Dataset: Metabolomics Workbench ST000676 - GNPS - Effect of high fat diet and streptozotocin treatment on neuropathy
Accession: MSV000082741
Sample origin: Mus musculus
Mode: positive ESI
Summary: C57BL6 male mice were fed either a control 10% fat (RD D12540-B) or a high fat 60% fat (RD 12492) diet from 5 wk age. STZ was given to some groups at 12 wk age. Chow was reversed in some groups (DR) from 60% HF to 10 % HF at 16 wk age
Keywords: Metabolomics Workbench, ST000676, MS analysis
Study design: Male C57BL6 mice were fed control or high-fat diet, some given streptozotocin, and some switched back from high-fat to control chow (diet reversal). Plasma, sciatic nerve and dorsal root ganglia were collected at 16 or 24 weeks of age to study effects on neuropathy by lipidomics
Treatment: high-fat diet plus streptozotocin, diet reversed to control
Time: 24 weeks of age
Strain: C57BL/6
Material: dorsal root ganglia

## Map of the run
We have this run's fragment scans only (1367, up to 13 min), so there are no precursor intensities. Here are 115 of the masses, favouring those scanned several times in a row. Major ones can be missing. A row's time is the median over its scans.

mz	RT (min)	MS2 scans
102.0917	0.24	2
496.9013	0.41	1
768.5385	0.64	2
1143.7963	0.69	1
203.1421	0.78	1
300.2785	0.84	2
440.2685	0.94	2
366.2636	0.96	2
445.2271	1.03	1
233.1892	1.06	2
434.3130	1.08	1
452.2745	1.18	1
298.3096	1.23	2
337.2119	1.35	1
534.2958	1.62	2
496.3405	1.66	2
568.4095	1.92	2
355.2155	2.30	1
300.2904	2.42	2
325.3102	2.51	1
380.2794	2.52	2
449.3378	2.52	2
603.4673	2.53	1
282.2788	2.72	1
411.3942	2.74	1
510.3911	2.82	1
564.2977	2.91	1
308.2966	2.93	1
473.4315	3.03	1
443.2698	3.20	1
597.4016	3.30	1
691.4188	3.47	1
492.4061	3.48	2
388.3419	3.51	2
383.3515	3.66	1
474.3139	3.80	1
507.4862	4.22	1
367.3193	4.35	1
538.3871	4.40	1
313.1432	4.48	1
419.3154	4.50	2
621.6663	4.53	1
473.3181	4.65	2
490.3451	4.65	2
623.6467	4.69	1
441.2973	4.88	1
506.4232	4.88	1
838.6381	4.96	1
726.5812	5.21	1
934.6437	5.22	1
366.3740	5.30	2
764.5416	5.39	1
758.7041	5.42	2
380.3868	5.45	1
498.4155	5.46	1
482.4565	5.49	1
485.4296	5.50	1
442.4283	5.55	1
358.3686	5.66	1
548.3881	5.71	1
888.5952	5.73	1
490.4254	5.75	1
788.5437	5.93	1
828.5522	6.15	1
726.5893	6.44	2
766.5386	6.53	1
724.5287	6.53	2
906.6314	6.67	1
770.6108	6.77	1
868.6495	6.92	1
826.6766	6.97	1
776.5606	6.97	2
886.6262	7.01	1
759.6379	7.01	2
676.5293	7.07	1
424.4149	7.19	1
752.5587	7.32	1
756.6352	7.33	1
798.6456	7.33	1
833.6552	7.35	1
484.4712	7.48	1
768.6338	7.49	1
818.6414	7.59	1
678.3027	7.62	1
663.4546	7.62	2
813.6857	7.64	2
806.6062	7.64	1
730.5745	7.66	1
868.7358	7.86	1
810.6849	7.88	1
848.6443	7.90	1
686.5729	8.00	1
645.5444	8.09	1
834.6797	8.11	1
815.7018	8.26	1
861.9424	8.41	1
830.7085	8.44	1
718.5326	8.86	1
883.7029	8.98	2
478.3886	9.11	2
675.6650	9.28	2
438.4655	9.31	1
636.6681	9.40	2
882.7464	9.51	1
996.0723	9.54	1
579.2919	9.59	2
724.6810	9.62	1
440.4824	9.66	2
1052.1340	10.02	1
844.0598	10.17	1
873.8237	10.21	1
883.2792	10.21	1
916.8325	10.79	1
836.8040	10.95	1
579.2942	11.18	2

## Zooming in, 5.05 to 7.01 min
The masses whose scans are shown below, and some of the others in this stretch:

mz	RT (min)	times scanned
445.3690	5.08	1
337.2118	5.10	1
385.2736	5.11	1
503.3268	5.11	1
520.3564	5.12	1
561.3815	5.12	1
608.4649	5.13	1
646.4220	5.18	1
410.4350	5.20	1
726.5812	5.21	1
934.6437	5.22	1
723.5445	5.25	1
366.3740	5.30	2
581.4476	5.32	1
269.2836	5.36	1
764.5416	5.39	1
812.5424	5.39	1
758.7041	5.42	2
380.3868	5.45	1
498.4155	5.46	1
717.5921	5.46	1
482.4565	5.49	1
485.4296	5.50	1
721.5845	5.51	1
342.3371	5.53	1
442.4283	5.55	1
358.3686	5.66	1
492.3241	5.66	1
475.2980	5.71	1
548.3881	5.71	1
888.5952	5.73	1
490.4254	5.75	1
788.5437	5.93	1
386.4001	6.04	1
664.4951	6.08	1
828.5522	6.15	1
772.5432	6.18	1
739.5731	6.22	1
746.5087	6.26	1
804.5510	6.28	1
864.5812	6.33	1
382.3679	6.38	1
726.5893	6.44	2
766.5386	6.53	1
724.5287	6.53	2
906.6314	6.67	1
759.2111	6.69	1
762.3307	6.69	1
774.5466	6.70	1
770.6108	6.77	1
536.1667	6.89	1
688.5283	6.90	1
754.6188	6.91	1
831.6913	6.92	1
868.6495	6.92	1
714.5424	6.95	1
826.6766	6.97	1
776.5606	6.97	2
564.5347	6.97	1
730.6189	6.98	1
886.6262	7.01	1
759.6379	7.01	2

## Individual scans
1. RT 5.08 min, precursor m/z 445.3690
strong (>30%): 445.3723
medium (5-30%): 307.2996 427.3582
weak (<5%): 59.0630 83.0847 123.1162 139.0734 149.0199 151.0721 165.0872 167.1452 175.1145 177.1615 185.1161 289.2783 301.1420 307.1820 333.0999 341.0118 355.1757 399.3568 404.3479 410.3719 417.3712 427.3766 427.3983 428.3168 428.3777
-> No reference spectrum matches. No confident formula. Precursor loses H2O to 427.3582, CO to 417.3712. Fragments with one fitting formula: 123.1162 C9H15+, 83.0847 C6H11+.

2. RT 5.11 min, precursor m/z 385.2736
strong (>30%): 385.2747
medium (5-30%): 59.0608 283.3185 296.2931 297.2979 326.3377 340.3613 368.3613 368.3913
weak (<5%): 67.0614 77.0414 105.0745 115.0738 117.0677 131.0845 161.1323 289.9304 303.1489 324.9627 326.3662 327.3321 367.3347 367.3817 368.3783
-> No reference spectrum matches. No confident formula. Fragments with one fitting formula: 161.1323 C12H17+, 59.0608 C2H7N2+.

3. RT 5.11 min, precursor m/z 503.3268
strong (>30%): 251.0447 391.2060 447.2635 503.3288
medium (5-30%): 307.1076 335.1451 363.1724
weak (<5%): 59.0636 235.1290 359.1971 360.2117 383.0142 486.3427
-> Best ion formula, uncertain: C30H48O4P+. This ion alone may not settle the call.

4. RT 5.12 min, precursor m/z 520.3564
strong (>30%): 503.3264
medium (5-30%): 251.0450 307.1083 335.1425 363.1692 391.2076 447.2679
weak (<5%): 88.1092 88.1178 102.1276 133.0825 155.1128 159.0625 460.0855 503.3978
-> Likely formula C30H47O4P ([M+NH4]+, ion C30H51NO4P+). Estimated probability 0.86.
Fragment ions: m/z 503.3264 C30H48O4P+; m/z 447.2679 C26H40O4P+; m/z 363.1692 C20H28O4P+; m/z 335.1425 C18H24O4P+; m/z 307.1083 C16H20O4P+; m/z 251.0450 C12H12O4P+
Ranked candidates for C30H47O4P [M+NH4]+: bis(2,4-ditert-butylphenyl) ethyl phosphate, CCOP(=O)(Oc1ccc(C(C)(C)C)cc1C(C)(C)C)Oc1ccc(C(C)(C)C)cc1C(C)(C)C: 0.46; bis(4-nonylphenyl) hydrogen phosphate, CCCCCCCCCc1ccc(OP(=O)(O)Oc2ccc(CCCCCCCCC)cc2)cc1: 0.04; none of these: 0.50

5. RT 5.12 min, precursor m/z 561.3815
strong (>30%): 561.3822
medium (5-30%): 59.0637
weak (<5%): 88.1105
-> Best ion formula, uncertain: C32H54N2O4P+. This ion alone may not settle the call.

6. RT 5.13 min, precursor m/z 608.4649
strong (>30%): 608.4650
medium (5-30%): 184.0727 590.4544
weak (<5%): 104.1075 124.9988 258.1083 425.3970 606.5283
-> LPC 24:0, C32H66NO7P, [M+H]+; lysophosphatidylcholine by its class-specific fragments.
Fragment ions: m/z 608.4650 precursor; m/z 590.4544 C32H65NO6P+; m/z 425.3970 C27H53O3+; m/z 184.0727 C5H15NO4P+; m/z 104.1075 C5H14NO+

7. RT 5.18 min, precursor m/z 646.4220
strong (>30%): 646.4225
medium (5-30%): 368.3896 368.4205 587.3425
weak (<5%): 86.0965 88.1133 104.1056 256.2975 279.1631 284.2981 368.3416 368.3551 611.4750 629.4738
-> Comes out with scan 6, and the two masses fit one molecule, C32H66NO7P, as [M+H]+ there and [M+K]+ here. Probably LPC 24:0, C32H66NO7P, as [M+K]+. This ion alone may not settle the call. Estimated probability 0.81.
Fragment ions: m/z 646.4225 precursor; m/z 587.3425 C29H57KO7P+; m/z 368.3896 C24H50NO+

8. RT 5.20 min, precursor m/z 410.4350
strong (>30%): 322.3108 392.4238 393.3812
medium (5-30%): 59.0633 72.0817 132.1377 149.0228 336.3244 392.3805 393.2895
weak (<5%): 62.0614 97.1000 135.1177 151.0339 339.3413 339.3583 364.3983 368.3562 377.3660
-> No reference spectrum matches. No confident formula. Precursor loses H2O to 392.4238. Fragments with one fitting formula: 132.1377 C7H18NO+, 72.0817 C4H10N+.

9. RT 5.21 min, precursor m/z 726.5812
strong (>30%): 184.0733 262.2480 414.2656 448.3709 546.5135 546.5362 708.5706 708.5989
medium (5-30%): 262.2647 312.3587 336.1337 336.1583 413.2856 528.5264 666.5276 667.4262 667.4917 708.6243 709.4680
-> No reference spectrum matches. No confident formula. Precursor loses H2O to 708.5706, C6H12O6 to 546.5135.

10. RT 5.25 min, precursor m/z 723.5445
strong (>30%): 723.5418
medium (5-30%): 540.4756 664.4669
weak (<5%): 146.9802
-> A weak lead: SM 34:2;O2, C39H77N2O6P, [M+Na]+. Estimated probability 0.55.
Fragment ions: m/z 723.5418 precursor; m/z 664.4669 C36H68NNaO6P+

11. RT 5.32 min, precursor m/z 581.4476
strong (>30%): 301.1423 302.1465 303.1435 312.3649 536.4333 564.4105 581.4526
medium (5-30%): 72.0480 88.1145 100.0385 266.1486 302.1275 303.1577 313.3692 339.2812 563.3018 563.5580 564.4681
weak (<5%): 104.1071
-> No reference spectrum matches. No confident formula. Fragments with one fitting formula: 104.1071 C5H14NO+, 100.0385 C4H6NO2+.

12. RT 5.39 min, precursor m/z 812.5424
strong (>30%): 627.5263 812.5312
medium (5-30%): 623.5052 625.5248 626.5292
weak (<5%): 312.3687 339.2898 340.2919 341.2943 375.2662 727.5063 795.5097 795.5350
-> Likely formula C44H78NO10P ([M+H]+, ion C44H79NO10P+). Estimated probability 0.93. Class: Glycerophospholipids.
Fragment ions: m/z 626.5292 C37H73NO4P+; m/z 339.2898 C21H39O3+

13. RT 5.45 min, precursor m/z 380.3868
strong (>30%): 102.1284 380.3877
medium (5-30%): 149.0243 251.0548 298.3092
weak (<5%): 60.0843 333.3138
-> The ion is C25H50NO+. Estimated probability 0.97.
Fragment ions: m/z 380.3877 precursor; m/z 298.3092 C19H40NO+; m/z 102.1284 C6H16N+

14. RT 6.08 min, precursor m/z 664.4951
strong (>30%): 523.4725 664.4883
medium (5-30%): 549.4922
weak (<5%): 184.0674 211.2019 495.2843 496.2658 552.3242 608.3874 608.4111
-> Lipid: PE 30:0 (C35H70NO8P, [M+H]+). Only the total of carbons and double bonds is known.
Fragment ions: m/z 664.4883 precursor; m/z 523.4725 C33H63O4+

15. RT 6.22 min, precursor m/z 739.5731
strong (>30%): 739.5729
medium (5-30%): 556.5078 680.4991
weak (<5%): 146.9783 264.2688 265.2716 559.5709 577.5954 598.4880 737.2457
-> Likely formula C40H81N2O6P ([M+Na]+, ion C40H81N2NaO6P+). Estimated probability 0.94. Class: Sphingolipids.
Fragment ions: m/z 739.5729 precursor; m/z 680.4991 C37H72NNaO6P+; m/z 264.2688 C18H34N+

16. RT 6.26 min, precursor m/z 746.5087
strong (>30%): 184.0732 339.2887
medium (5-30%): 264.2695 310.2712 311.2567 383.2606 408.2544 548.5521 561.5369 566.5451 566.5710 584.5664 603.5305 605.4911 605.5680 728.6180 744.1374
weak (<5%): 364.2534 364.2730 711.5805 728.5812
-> The ion is best explained as C43H73NO7P+.
Fragment ions: m/z 605.4911 C41H65O3+; m/z 603.5305 C39H71O4+; m/z 566.5451 C40H70O+•; m/z 561.5369 C41H69+; m/z 408.2544 C26H34NO3+; m/z 383.2606 C28H33N+•; m/z 339.2887 C21H39O3+; m/z 311.2567 C19H35O3+; m/z 264.2695 C18H34N+; m/z 184.0732 C5H15NO4P+

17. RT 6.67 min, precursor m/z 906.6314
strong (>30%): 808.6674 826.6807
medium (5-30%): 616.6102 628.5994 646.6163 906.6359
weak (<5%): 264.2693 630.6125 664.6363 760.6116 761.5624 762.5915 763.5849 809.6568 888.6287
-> Likely formula C48H91NO12S ([M+H]+, ion C48H92NO12S+). Estimated probability 0.97. Class: Sphingolipids.
Fragment ions: m/z 906.6359 precursor; m/z 826.6807 C48H92NO9+; m/z 808.6674 C48H90NO8+; m/z 664.6363 C46H82NO+; m/z 646.6163 C42H80NO3+; m/z 264.2693 C18H34N+

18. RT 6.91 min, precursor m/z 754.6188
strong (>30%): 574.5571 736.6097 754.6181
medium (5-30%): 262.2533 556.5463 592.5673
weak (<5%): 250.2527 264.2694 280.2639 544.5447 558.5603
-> A weak lead: HexCer 38:2;O2, C44H83NO8, [M+H]+. Estimated probability 0.65.
Fragment ions: m/z 754.6181 precursor; m/z 736.6097 C44H82NO7+; m/z 592.5673 C38H74NO3+; m/z 574.5571 C38H72NO2+; m/z 556.5463 C38H70NO+; m/z 262.2533 C18H32N+

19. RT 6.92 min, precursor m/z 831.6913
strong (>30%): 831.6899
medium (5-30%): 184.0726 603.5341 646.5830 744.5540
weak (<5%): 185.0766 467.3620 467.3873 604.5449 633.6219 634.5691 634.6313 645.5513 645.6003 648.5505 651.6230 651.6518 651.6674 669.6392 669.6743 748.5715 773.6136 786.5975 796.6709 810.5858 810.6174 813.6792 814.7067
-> Best ion formula, uncertain: C47H96N2O7P+. Estimated probability 0.63.
Fragment ions: m/z 831.6899 precursor; m/z 813.6792 C47H94N2O6P+; m/z 467.3620 C23H52N2O5P+; m/z 184.0726 C5H15NO4P+

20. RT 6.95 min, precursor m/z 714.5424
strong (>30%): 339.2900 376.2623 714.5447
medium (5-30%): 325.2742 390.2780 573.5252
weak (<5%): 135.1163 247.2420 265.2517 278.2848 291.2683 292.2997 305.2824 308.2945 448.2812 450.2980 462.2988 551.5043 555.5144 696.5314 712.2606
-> Best ion formula, uncertain: C40H77NO7P+.
Fragment ions: m/z 714.5447 precursor; m/z 696.5314 C40H75NO6P+; m/z 573.5252 C38H69O3+; m/z 462.2988 C23H45NO6P+; m/z 339.2900 C21H39O3+; m/z 325.2742 C20H37O3+

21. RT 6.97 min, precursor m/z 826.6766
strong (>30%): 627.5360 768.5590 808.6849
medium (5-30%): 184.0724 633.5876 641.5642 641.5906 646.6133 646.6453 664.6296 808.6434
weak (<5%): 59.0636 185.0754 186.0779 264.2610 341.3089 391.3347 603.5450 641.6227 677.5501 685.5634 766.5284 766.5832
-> Best ion formula, uncertain: C48H92NO9+. A better scan would help confirm this.

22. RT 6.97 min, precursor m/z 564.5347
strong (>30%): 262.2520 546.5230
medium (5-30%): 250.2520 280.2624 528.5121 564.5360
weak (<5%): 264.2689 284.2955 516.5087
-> A weak lead: Cer 36:2;O2, C36H69NO3, [M+H]+. Estimated probability 0.58.
Fragment ions: m/z 564.5360 precursor; m/z 546.5230 C36H68NO2+; m/z 528.5121 C36H66NO+; m/z 280.2624 C18H34NO+; m/z 262.2520 C18H32N+; m/z 250.2520 C17H32N+

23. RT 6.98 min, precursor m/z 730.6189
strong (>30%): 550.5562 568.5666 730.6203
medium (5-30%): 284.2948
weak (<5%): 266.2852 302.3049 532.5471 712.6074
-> Probably HexCer 36:0;O2, C42H83NO8, as [M+H]+. Estimated probability 0.81.
Fragment ions: m/z 730.6203 precursor; m/z 568.5666 C36H74NO3+; m/z 550.5562 C36H72NO2+; m/z 284.2948 C18H38NO+

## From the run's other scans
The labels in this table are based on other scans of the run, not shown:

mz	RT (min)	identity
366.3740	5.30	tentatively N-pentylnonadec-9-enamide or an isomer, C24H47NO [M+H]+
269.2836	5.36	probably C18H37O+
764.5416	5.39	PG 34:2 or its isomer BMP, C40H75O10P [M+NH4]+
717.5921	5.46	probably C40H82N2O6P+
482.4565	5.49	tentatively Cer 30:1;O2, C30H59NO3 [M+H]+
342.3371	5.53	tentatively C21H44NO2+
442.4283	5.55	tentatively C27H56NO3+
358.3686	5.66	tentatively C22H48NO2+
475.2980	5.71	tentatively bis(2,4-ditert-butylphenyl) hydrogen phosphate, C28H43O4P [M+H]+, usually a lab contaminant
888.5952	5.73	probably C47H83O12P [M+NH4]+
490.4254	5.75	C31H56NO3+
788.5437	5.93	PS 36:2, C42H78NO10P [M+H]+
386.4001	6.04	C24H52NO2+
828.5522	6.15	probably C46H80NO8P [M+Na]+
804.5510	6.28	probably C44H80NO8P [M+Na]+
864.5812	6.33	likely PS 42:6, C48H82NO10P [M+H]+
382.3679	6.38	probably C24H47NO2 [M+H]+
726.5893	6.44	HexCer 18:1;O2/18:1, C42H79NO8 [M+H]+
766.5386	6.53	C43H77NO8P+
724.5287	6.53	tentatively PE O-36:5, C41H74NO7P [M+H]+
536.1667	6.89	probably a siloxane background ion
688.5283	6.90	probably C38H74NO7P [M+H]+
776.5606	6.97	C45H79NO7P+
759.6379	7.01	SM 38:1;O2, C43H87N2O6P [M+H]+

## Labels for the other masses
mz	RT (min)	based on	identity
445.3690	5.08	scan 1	unassigned
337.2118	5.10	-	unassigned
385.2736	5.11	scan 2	unassigned
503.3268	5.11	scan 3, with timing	probably [M+H]+ of the molecule that gives 520.3564 (C30H47O4P)
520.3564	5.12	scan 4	probably C30H47O4P [M+NH4]+
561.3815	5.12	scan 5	tentatively C32H54N2O4P+
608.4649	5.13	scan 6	LPC 24:0, C32H66NO7P [M+H]+
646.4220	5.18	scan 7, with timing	probably [M+K]+ of the molecule that gives 608.4649 (LPC 24:0)
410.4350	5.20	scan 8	unassigned
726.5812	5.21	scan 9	unassigned
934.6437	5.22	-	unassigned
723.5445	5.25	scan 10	tentatively SM 34:2;O2, C39H77N2O6P [M+Na]+
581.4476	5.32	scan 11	unassigned
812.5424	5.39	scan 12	probably C44H78NO10P [M+H]+
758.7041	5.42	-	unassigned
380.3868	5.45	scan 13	C25H50NO+
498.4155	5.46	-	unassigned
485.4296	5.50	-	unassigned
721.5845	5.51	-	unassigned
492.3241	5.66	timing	probably [M+NH4]+ of the molecule that gives 475.2980 (C28H43O4P), usually a lab contaminant
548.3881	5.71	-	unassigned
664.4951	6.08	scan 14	PE 30:0, C35H70NO8P [M+H]+
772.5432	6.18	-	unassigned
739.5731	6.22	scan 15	probably C40H81N2O6P [M+Na]+
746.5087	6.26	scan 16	C43H73NO7P+
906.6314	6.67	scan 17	probably C48H91NO12S [M+H]+
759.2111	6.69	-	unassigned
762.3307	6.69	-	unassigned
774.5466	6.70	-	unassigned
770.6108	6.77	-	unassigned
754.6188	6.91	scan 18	tentatively HexCer 38:2;O2, C44H83NO8 [M+H]+
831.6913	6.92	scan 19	tentatively C47H96N2O7P+
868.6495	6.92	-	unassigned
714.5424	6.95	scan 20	tentatively C40H77NO7P+
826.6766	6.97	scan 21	tentatively C48H92NO9+
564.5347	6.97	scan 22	tentatively Cer 36:2;O2, C36H69NO3 [M+H]+
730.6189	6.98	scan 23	likely HexCer 36:0;O2, C42H83NO8 [M+H]+
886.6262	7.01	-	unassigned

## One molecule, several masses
- At 5.12 min, 2 masses probably come from one molecule, C30H47O4P: 520.3564 [M+NH4]+ and 503.3268 [M+H]+.
- At 5.13 min, 2 masses probably come from one molecule, LPC 24:0 (C32H66NO7P): 608.4649 [M+H]+ and 646.4220 [M+K]+.
- At 5.71 min, 2 masses probably come from one molecule, tentatively bis(2,4-ditert-butylphenyl) hydrogen phosphate (C28H43O4P), usually a lab contaminant: 475.2980 [M+H]+ and 492.3241 [M+NH4]+.